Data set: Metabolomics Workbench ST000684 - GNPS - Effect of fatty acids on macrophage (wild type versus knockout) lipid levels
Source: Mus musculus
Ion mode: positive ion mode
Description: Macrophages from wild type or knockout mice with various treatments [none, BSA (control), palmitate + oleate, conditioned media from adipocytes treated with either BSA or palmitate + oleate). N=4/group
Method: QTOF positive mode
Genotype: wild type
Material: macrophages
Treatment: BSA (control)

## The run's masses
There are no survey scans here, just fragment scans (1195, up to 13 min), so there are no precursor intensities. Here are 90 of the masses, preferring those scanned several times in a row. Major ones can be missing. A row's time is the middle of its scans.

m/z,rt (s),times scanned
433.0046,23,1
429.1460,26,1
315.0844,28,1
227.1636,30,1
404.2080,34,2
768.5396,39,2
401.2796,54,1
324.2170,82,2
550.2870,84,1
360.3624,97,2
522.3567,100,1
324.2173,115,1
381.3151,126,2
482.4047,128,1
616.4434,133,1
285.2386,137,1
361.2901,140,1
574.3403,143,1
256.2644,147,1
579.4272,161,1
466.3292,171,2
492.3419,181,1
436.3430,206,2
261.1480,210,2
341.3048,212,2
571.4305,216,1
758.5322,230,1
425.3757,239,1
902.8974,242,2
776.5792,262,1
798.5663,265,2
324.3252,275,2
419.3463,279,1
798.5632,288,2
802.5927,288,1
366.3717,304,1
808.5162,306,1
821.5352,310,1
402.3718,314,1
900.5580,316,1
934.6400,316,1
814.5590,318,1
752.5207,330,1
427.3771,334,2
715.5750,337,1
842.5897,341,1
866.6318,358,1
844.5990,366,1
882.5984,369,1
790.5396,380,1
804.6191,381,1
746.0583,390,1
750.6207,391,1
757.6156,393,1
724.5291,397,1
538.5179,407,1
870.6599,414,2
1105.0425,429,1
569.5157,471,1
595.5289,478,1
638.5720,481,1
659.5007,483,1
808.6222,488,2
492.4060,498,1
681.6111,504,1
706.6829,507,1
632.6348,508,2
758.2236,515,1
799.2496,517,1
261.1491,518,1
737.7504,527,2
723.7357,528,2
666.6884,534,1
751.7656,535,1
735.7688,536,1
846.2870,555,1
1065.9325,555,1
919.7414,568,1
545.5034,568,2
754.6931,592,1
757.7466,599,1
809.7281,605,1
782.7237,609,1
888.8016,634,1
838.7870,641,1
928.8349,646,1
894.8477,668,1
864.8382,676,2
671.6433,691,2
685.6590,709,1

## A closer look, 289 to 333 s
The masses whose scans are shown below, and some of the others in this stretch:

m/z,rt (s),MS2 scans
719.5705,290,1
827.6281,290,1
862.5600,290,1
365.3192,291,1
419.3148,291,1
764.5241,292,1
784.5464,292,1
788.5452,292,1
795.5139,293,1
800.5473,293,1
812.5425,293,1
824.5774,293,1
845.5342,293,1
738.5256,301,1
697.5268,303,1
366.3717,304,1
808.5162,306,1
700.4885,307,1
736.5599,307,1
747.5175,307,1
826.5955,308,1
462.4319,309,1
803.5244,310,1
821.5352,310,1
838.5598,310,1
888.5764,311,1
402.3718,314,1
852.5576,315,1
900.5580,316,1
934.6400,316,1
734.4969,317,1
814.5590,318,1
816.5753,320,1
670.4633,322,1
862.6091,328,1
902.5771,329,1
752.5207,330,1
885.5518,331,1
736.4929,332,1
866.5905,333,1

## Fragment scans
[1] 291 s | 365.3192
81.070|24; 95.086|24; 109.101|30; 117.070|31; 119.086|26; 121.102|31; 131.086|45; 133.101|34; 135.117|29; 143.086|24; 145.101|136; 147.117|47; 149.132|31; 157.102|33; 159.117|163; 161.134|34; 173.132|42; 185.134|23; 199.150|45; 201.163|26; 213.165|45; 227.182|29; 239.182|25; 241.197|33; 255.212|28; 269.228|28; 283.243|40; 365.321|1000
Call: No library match. Formula candidates: C27H41+, score 0.61. Assuming C27H41+: assigned product ions: 283.243 C21H31+, 269.228 C20H29+, 255.212 C19H27+, 241.197 C18H25+, 213.165 C16H21+, 201.163 C15H21+, 173.132 C13H17+, 161.134 C12H17+, 159.117 C12H15+, 157.102 C12H13+, 149.132 C11H17+, 147.117 C11H15+, 145.101 C11H13+, 143.086 C11H11+, 135.117 C10H15+, 133.101 C10H13+, 131.086 C10H11+, 121.102 C9H13+, 119.086 C9H11+, 117.070 C9H9+, 109.101 C8H13+, 95.086 C7H11+, 81.070 C6H9+.

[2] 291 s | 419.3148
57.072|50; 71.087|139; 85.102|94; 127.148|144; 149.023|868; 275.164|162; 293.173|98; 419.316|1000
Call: [M+H]+ of C26H42O4; probably Diisononyl phthalate, CC(C)CCCCCCOC(=O)c1ccccc1C(=O)OCCCCCCC(C)C or a near isomer. Confidence 0.76. Class: Benzene and substituted derivatives.
Peak assignments:
  419.316 precursor
  293.173 C17H25O4+
  275.164 C17H23O3+
  149.023 C8H5O3+
  127.148 C9H19+
  85.102 C6H13+

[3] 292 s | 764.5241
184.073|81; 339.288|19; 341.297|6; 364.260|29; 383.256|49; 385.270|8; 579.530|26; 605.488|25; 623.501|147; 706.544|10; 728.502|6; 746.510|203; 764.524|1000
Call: The ion is C43H75NO8P+. Confidence 0.99.
Peak assignments:
  764.524 precursor
  746.510 C43H73NO7P+
  364.260 C18H39NO4P+
  339.288 C21H39O3+
  184.073 C5H15NO4P+

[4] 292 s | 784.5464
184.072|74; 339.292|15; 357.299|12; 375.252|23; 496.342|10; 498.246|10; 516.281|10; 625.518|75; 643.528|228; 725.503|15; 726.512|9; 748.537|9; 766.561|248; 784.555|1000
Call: The ion is C43H79NO9P+. Confidence 0.98. Class: Glycerophospholipids.
Peak assignments:
  784.555 precursor
  643.528 C41H71O5+
  496.342 C24H51NO7P+
  375.252 C23H35O4+
  357.299 C21H41O4+

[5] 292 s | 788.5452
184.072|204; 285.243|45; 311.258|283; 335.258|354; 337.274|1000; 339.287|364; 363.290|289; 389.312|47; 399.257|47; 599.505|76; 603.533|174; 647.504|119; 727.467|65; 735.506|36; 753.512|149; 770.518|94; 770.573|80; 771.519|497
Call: The ion is C42H79NO10P+. Confidence 0.97.
Peak assignments:
  771.519 C42H76O10P+
  753.512 C42H74O9P+
  603.533 C39H71O4+
  599.505 C39H67O4+
  363.290 C23H39O3+
  339.287 C21H39O3+
  337.274 C21H37O3+
  335.258 C21H35O3+
  311.258 C19H35O3+
  285.243 C17H33O3+
  184.072 C5H15NO4P+

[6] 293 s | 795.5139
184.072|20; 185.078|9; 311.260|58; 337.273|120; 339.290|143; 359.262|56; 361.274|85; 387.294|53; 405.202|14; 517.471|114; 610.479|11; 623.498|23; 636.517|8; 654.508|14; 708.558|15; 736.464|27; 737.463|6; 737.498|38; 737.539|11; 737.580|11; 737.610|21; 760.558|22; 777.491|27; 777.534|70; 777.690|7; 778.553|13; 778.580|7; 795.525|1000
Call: Ion formula probably C44H76O10P+.
Peak assignments:
  795.525 precursor
  736.464 C41H69O9P+•
  517.471 C31H66O3P+
  405.202 C19H34O7P+
  361.274 C23H37O3+
  339.290 C21H39O3+
  337.273 C21H37O3+
  311.260 C19H35O3+

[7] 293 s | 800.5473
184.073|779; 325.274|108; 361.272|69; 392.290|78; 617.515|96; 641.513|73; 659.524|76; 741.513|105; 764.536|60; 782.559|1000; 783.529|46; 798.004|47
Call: Ion formula probably C43H79NO10P+.

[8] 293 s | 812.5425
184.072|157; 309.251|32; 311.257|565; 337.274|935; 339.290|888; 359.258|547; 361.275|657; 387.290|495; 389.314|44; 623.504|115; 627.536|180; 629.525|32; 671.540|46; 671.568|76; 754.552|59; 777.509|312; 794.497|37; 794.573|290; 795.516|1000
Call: Ion formula probably C44H79NO10P+.
Peak assignments:
  795.516 C44H76O10P+
  777.509 C44H74O9P+
  671.540 C39H76O6P+
  627.536 C41H71O4+
  387.290 C25H39O3+
  361.275 C23H37O3+
  359.258 C23H35O3+
  339.290 C21H39O3+
  337.274 C21H37O3+
  311.257 C19H35O3+
  184.072 C5H15NO4P+

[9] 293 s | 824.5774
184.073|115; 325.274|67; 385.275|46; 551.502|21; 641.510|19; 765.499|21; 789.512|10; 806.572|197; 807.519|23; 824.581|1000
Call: Likely the lipid PC 36:2;O (C44H84NO9P, [M+Na]+). This ion alone may not settle the call. Confidence 0.72.
Peak assignments:
  824.581 precursor
  806.572 C44H82NNaO8P+
  765.499 C41H75NaO9P+
  385.275 C25H37O3+

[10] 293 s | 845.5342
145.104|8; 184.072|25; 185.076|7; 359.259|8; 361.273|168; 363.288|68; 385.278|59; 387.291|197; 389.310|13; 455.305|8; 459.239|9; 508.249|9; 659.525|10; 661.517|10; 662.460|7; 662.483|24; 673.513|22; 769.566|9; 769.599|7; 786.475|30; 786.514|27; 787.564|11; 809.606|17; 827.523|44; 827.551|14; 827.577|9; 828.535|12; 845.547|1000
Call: Ion formula probably C48H78O10P+.
Peak assignments:
  827.523 C48H76O9P+
  786.514 C46H75O8P+•
  662.483 C43H67O3P+•
  659.525 C41H71O6+
  387.291 C25H39O3+
  363.288 C23H39O3+
  361.273 C23H37O3+
  359.259 C23H35O3+

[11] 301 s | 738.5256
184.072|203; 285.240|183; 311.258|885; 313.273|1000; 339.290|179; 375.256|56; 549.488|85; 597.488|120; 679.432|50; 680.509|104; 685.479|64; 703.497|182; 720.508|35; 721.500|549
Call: Ion formula probably C38H77NO10P+.
Peak assignments:
  721.500 C38H74O10P+
  685.479 C38H70O8P+
  549.488 C35H65O4+
  339.290 C21H39O3+
  313.273 C19H37O3+
  311.258 C19H35O3+

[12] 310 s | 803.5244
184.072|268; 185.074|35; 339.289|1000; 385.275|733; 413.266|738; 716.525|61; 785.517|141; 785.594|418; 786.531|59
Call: Ion formula probably C46H76O9P+. This ion alone may not settle the call. Confidence 0.79.
Peak assignments:
  785.517 C46H74O8P+
  385.275 C25H37O3+
  339.289 C21H39O3+

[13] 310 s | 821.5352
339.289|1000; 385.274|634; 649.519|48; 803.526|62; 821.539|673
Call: Ion formula probably C46H78O10P+.
Peak assignments:
  821.539 precursor
  803.526 C46H76O9P+
  339.289 C21H39O3+

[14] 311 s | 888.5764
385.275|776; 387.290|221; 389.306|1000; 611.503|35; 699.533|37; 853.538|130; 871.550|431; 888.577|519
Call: Ion formula probably C50H83NO10P+.
Peak assignments:
  888.577 precursor
  871.550 C50H80O10P+
  853.538 C50H78O9P+
  389.306 C25H41O3+
  387.290 C25H39O3+
  385.275 C25H37O3+

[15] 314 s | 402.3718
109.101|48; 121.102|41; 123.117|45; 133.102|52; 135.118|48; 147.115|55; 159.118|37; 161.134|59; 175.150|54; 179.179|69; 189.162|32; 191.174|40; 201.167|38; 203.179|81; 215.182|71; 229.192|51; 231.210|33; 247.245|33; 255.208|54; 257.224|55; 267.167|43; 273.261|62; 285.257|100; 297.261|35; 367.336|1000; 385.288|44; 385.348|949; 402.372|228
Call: Ion formula probably C27H48NO+. Confidence 0.84. Class: Steroids and steroid derivatives.
Peak assignments:
  402.372 precursor
  385.348 C27H45O+
  367.336 C27H43+
  285.257 C21H33+
  203.179 C15H23+
  179.179 C13H23+
  133.102 C10H13+
  123.117 C9H15+
  121.102 C9H13+
  109.101 C8H13+

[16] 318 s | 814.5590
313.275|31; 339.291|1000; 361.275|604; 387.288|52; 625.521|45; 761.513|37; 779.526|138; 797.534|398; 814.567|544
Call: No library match. Formula: undetermined. Losses from the precursor: NH3 to 797.534, H2O + NH3 to 779.526.

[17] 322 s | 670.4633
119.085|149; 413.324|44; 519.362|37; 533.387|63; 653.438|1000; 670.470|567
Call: C40H64NO7+; most likely C40H60O7 as [M+NH4]+. No structure assigned. Confidence 0.79.
Peak assignments:
  670.470 precursor
  653.438 C40H61O7+
  413.324 C24H45O5+
  119.085 C9H11+

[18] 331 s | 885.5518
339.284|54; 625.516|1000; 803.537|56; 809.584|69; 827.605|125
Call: C47H82O13P+; most likely C47H81O13P as [M+H]+. No structure assigned. A better scan would help confirm this. Confidence 0.90.

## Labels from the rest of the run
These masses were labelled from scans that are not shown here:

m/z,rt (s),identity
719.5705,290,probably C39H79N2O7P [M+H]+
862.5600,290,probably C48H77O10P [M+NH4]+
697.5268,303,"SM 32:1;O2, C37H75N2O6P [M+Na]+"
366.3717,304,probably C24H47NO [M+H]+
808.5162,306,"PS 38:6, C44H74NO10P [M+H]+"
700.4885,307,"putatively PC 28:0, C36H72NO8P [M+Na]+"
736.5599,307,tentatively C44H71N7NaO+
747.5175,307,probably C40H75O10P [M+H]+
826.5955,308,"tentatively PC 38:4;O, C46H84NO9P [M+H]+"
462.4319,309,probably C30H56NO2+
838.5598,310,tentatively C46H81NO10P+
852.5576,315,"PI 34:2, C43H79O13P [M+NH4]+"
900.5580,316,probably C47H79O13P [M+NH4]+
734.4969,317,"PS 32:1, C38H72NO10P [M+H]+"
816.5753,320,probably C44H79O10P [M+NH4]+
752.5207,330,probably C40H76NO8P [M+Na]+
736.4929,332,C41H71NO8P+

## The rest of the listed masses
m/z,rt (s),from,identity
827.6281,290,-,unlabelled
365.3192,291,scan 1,unlabelled
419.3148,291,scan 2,"likely Diisononyl phthalate or an isomer, C26H42O4 [M+H]+, usually a lab contaminant"
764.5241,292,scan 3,C43H75NO8P+
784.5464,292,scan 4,C43H79NO9P+
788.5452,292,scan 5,C42H79NO10P+
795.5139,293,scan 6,tentatively C44H76O10P+
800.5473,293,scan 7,tentatively C43H79NO10P+
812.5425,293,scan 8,tentatively C44H79NO10P+
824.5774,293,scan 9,"likely PC 36:2;O, C44H84NO9P [M+Na]+"
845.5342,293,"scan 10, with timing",probably [M+H]+ of the molecule that gives 862.5600 (C48H77O10P)
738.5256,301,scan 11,tentatively C38H77NO10P+
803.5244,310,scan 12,tentatively C46H76O9P+
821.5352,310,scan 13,tentatively C46H78O10P+
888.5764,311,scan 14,tentatively C50H83NO10P+
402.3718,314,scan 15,tentatively C27H48NO+
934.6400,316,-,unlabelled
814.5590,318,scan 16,unlabelled
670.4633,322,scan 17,probably C40H60O7 [M+NH4]+
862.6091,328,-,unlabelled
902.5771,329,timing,probably [M+NH4]+ of the molecule that gives 885.5518 (C47H81O13P)
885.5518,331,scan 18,probably C47H81O13P [M+H]+
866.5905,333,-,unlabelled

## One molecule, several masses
- At 290 s, 2 masses probably come from one molecule, C48H77O10P: 862.5600 [M+NH4]+ and 845.5342 [M+H]+.
- At 331 s, 2 masses probably come from one molecule, C47H81O13P: 885.5518 [M+H]+ and 902.5771 [M+NH4]+.